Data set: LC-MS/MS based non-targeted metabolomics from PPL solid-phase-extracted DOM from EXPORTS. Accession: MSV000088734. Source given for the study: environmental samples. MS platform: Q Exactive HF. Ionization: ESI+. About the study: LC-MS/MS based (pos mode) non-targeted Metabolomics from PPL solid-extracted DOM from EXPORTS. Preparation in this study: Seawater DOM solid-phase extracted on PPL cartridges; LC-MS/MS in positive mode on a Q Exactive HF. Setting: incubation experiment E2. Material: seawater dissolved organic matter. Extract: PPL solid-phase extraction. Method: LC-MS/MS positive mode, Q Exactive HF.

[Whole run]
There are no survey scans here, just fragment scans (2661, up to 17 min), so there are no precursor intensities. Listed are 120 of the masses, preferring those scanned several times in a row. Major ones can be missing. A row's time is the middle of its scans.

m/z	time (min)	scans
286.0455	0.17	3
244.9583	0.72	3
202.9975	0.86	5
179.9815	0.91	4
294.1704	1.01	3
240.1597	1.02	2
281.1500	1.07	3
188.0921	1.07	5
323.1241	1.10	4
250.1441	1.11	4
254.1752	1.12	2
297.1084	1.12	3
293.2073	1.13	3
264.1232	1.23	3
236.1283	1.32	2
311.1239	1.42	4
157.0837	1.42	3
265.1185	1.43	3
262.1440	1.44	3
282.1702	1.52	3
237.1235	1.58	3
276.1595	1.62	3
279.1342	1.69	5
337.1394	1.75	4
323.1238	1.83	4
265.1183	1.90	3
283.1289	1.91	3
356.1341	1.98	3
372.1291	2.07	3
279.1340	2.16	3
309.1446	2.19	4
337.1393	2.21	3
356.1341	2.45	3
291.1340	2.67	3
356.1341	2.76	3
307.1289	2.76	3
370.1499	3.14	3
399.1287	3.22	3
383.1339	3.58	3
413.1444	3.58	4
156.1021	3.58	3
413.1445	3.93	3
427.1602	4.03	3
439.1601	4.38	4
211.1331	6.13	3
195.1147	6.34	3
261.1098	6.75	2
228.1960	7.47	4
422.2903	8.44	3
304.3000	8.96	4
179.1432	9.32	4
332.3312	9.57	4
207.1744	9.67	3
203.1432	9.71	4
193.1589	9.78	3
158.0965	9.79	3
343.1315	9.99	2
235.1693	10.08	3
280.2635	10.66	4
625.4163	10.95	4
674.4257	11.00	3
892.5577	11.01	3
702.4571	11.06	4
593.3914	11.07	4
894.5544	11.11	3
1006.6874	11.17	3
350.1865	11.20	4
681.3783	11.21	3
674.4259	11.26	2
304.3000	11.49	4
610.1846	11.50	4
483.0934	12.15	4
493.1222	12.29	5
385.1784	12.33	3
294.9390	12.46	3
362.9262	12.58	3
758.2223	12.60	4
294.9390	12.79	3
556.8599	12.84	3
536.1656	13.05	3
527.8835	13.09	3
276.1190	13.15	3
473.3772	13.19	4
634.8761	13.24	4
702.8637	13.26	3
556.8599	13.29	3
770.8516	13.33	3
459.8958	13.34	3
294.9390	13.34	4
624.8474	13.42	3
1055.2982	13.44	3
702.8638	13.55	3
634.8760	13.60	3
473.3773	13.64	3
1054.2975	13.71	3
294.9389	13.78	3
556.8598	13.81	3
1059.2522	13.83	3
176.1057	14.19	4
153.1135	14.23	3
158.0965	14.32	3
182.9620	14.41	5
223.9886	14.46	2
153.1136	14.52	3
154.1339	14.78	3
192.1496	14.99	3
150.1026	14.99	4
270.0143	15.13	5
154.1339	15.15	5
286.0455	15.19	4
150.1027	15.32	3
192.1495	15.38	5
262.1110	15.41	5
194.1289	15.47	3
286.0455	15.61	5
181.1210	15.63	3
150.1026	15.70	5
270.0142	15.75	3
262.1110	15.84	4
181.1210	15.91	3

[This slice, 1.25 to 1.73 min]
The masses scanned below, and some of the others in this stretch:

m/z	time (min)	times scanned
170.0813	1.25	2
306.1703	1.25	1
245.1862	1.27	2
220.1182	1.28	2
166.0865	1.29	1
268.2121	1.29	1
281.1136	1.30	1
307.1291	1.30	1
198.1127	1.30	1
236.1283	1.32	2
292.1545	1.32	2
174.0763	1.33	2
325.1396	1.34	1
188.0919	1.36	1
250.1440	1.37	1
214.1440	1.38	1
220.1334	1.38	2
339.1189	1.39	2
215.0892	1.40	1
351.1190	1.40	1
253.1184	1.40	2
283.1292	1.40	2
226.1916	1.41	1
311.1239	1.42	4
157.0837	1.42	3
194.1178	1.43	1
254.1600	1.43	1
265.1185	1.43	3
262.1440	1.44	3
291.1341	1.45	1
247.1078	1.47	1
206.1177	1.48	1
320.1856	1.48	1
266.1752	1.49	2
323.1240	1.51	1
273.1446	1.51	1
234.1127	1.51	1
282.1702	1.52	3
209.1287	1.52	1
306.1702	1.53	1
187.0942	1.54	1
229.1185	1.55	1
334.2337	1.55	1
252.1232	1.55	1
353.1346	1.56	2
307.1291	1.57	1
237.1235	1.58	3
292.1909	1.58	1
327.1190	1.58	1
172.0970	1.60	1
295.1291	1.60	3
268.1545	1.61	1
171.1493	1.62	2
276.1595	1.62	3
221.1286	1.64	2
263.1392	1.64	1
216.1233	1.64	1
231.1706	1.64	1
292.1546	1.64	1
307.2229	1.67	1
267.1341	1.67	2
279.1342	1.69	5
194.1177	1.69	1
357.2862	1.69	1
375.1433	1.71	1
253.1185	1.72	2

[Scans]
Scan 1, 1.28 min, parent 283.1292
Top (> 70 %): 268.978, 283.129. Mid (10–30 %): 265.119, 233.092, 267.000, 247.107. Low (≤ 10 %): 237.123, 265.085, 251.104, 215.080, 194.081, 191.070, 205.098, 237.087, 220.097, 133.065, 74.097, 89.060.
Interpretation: Losses from the precursor: H2O to 265.119. Ion formula probably C13H19N2O5+.

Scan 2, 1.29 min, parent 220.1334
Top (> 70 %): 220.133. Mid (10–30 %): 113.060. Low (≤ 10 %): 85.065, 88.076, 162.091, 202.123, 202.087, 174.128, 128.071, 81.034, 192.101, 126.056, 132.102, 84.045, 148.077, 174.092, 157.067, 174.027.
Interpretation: Losses from the precursor: H2O to 202.123, CH2O2 to 174.128. C13H18NO2+; most likely C13H17NO2 as [M+H]+. No structure assigned. Estimated probability 0.83.
Chance of each structure for C13H17NO2 [M+H]+: N-benzyl-5-oxohexanamide, CC(=O)CCCC(=O)NCc1ccccc1 0.08; N-(4-methylphenyl)-5-oxohexanamide, CC(=O)CCCC(=O)Nc1ccc(C)cc1 0.08; none of these 0.84

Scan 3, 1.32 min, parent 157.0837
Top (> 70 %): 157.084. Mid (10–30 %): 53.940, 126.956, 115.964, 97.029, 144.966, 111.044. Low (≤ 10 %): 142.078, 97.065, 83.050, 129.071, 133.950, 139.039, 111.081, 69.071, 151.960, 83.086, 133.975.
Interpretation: Low-mass fragments fit 111.044 C6H7O2+, 97.029 C5H5O2+, 83.050 C5H7O+.

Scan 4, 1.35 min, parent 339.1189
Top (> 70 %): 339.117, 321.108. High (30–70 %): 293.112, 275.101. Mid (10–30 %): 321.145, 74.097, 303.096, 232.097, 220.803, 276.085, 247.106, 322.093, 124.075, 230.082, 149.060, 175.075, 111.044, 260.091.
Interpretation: Losses from the precursor: NH3 to 322.093. Low-mass fragments fit 111.044 C6H7O2+, 74.097 C4H12N+.

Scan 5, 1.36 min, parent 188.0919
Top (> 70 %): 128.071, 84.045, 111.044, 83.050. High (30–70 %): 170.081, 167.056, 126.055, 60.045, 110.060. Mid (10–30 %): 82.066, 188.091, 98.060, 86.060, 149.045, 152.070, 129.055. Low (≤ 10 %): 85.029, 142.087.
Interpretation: The ion is C8H14NO4+. Estimated probability 1.00. Likely class: Organooxygen compounds.

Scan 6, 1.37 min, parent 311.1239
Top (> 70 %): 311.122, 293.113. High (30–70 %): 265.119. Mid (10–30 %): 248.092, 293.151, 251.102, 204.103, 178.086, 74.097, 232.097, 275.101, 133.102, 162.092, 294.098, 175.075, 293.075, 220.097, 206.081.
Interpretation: Losses from the precursor: NH3 to 294.098, CH2O2 to 265.119. Low-mass fragments fit 133.102 C10H13+, 74.097 C4H12N+.

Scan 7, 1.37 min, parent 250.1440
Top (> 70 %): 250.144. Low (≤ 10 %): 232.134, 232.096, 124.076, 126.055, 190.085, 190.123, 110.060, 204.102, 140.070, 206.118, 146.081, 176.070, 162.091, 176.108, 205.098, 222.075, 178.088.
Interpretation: The ion is C14H20NO3+. Estimated probability 0.98.

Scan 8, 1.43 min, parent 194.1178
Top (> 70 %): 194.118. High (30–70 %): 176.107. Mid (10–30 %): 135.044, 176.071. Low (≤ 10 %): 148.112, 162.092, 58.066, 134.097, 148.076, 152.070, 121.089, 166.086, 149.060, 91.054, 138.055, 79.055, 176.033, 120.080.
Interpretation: The ion is C11H16NO2+. Estimated probability 1.00.

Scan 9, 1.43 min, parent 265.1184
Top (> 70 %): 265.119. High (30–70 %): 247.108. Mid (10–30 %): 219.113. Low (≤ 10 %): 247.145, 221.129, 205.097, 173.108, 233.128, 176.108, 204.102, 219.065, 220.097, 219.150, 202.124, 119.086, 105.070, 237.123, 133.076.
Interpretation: The ion is C13H17N2O4+. Estimated probability 0.99.

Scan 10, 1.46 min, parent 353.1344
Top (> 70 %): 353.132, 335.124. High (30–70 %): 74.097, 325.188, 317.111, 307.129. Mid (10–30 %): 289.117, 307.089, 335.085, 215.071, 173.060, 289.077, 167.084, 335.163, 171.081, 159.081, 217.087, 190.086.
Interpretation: Losses from the precursor: H2O to 335.124, CH2O2 to 307.129. Low-mass fragments fit 159.081 C11H11O+, 74.097 C4H12N+.

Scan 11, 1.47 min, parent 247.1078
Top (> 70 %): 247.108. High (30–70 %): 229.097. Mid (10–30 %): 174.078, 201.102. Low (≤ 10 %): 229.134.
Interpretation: C13H15N2O3+; most likely C13H14N2O3 as [M+H]+. No structure assigned. Estimated probability 0.91.

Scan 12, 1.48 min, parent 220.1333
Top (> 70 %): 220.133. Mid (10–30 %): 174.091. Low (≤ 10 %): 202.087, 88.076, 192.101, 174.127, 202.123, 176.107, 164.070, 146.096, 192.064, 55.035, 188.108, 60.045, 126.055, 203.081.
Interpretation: Losses from the precursor: H2O to 202.123, CH4O to 188.108. The ion is C13H18NO2+. This scan alone may not settle the call.

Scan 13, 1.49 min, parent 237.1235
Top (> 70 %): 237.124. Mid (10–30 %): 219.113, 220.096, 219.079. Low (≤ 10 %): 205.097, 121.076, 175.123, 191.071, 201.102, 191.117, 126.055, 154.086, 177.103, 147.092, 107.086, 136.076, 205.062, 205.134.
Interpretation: The ion is C12H17N2O3+. Estimated probability 0.98.

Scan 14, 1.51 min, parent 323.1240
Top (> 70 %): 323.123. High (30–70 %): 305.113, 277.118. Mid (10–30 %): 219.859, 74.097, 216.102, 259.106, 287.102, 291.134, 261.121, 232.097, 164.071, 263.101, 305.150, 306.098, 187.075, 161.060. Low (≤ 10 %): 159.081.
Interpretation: Losses from the precursor: NH3 to 306.098. Low-mass fragments fit 159.081 C11H11O+, 74.097 C4H12N+.

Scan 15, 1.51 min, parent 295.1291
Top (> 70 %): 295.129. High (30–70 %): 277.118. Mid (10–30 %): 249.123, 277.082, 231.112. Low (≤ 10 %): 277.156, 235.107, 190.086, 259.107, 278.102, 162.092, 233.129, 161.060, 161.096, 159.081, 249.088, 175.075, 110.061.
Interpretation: Losses from the precursor: NH3 to 278.102, H2O to 277.118, CH2O2 to 249.123, C2H6O to 249.088. C14H19N2O5+; most likely C14H18N2O5 as [M+H]+. No structure assigned. Estimated probability 0.76.

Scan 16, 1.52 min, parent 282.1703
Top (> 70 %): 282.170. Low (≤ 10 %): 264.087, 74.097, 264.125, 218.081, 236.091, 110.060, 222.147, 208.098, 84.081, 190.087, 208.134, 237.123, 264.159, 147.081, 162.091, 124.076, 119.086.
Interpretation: C15H24NO4+; most likely C15H23NO4 as [M+H]+. No structure assigned.

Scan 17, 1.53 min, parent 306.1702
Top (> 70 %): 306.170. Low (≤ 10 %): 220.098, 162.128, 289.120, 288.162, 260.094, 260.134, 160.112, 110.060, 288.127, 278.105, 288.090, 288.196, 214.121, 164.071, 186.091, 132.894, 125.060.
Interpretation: Losses from the precursor: C6H10O4 to 160.112. Ion formula probably C17H24NO4+. Estimated probability 0.88.
Chance of each structure for C17H23NO4 [M+H]+: Porritoxin, COc1c(C)c(OCC=C(C)C)cc2c1CN(CCO)C2=O 0.09; COc1c2c(cc3c1C(CC(=O)C(C)C)N(C)CC3)OCO2 0.07; none of these 0.84

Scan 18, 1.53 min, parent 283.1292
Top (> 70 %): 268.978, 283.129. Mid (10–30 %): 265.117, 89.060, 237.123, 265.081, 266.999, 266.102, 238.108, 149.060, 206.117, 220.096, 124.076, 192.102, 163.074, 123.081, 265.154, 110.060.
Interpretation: Losses from the precursor: NH3 to 266.102, CH3NO to 238.108, CH2O2 to 237.123. Ion formula probably C13H19N2O5+.

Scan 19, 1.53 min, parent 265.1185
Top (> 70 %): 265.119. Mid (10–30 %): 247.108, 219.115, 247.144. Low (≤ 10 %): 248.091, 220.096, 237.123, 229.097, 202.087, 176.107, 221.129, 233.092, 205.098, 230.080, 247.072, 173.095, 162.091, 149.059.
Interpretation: Losses from the precursor: H2O to 247.108, CH4O to 233.092, 2 H2O to 229.097, CO2 to 221.129. The ion is C13H17N2O4+. This scan alone may not settle the call. Estimated probability 0.96.

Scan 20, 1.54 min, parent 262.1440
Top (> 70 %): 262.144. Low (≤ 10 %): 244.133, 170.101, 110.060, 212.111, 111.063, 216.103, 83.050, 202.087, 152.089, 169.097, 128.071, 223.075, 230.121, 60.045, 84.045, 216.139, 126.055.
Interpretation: The ion is C15H20NO3+. Estimated probability 0.99.

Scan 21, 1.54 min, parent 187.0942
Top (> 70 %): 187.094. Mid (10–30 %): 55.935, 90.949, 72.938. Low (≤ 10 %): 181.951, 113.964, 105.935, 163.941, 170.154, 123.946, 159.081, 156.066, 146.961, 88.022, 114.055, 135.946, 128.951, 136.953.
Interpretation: Low-mass fragments fit 156.066 C7H10NO3+, 114.055 C5H8NO2+.

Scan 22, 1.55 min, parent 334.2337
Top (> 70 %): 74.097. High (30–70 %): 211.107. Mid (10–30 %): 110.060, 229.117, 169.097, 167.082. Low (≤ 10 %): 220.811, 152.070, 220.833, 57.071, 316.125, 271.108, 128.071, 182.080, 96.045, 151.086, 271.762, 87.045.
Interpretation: Low-mass fragments fit 128.071 C6H10NO2+, 110.060 C6H8NO+, 87.045 C4H7O2+, 74.097 C4H12N+.

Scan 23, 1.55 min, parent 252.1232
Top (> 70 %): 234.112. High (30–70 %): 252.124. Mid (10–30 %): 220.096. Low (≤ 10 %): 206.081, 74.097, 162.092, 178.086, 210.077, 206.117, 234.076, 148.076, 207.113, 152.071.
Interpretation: Losses from the precursor: H2O to 234.112. C13H18NO4+; most likely C13H17NO4 as [M+H]+. No structure assigned. Estimated probability 0.89.

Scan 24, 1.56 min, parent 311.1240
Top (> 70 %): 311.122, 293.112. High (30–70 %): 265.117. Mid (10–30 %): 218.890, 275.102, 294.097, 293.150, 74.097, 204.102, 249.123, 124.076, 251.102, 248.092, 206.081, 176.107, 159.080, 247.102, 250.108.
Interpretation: Low-mass fragments fit 124.076 C7H10NO+, 74.097 C4H12N+.

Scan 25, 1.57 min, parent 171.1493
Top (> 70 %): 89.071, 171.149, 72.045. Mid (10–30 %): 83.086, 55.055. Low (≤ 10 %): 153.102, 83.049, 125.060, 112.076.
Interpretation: C9H19N2O+; most likely C9H18N2O as [M+H]+. No structure assigned. Estimated probability 0.88.
Chance of each structure for C9H18N2O [M+H]+: 3-Cyclohexyl-1,1-dimethylurea, CN(C)C(=O)NC1CCCCC1 0.14; none of these 0.86

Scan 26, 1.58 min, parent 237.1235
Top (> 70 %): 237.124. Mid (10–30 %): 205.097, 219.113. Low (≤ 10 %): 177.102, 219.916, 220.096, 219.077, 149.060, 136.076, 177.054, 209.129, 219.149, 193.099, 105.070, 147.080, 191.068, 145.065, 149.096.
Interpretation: The ion is C12H17N2O3+. Estimated probability 0.96.

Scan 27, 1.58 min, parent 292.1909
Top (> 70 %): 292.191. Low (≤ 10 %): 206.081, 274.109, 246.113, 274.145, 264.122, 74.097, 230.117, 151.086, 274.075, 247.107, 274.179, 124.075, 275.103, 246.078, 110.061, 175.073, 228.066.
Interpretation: Ion formula probably C17H26NO3+. This scan alone may not settle the call.

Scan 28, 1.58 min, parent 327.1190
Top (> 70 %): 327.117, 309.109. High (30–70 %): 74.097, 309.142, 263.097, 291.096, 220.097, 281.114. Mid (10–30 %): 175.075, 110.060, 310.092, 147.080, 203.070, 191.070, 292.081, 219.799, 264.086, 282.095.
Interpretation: Losses from the precursor: NH3 to 310.092, H2O to 309.109, CH2O2 to 281.114. Low-mass fragments fit 110.060 C6H8NO+, 74.097 C4H12N+.

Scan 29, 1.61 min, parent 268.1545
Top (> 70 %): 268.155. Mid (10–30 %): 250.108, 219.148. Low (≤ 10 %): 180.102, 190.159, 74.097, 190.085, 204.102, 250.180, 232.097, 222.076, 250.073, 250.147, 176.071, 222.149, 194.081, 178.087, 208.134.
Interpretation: Losses from the precursor: CH2O2 to 222.149, C2H4O2 to 208.134. C14H22NO4+; most likely C14H21NO4 as [M+H]+. No structure assigned. Estimated probability 0.87.
Chance of each structure for C14H21NO4 [M+H]+: 3,5-diethoxycarbonyl-1,4-dihydrocollidine, CCOC(=O)C1=C(C)NC(C)=C(C(=O)OCC)C1C 0.46; CCOC(=O)CCc1c(C)[nH]c(C(=O)OCC)c1C 0.05; none of these 0.49

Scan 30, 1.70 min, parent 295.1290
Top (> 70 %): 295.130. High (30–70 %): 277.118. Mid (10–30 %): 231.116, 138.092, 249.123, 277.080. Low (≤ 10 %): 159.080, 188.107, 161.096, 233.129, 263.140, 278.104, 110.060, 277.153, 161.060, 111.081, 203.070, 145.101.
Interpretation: The ion is C14H19N2O5+. Estimated probability 0.99.

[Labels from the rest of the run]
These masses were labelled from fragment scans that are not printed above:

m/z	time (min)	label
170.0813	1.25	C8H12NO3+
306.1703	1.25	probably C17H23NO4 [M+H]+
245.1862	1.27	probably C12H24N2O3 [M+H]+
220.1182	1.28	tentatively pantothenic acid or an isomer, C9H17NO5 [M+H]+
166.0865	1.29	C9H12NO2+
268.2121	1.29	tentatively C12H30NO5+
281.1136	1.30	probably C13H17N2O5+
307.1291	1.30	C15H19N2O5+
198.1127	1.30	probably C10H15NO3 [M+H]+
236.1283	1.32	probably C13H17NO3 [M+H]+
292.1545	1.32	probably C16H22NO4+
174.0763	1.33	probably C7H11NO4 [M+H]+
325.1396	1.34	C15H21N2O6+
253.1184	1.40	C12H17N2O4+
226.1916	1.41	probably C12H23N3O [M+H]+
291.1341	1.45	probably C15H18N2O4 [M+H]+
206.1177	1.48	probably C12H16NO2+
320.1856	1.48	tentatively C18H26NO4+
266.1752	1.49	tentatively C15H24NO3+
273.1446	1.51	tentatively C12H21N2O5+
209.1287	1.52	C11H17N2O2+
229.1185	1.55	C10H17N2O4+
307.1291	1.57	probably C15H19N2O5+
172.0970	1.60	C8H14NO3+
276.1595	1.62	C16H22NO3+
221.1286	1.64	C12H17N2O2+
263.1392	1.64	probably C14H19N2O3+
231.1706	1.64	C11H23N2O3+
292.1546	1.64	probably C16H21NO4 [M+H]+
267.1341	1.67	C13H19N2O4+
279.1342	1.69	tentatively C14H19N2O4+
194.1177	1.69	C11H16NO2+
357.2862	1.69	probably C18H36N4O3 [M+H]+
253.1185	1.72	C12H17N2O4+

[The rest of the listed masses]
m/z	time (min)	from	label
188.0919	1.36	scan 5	C8H14NO4+
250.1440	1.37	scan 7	C14H20NO3+
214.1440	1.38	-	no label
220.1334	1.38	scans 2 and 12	probably C13H17NO2 [M+H]+
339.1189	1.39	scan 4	no label
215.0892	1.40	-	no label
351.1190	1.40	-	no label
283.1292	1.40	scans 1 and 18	tentatively C13H19N2O5+
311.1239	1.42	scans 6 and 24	no label
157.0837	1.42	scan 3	no label
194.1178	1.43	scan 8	C11H16NO2+
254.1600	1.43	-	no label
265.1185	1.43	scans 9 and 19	C13H17N2O4+
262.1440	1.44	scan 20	C15H20NO3+
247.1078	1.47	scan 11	probably C13H14N2O3 [M+H]+
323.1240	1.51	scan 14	no label
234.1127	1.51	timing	probably [M+H-H2O]+ of the molecule that gives 252.1232 (C13H17NO4)
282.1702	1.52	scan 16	probably C15H23NO4 [M+H]+
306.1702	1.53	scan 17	tentatively C17H24NO4+
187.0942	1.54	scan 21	no label
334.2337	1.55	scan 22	no label
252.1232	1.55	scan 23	probably C13H17NO4 [M+H]+
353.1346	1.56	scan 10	no label
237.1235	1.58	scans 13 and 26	C12H17N2O3+
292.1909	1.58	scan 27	tentatively C17H26NO3+
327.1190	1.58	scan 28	no label
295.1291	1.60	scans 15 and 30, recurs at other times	probably C14H18N2O5 [M+H]+ (perhaps background, or a peak's tail)
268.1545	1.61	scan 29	probably C14H21NO4 [M+H]+
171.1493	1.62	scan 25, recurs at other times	probably C9H18N2O [M+H]+ (perhaps background, or a peak's tail)
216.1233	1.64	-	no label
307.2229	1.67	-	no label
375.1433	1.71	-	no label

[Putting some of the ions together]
- At 1.55 min, 2 masses probably come from one molecule, C13H17NO4: 252.1232 [M+H]+ and 234.1127 [M+H-H2O]+.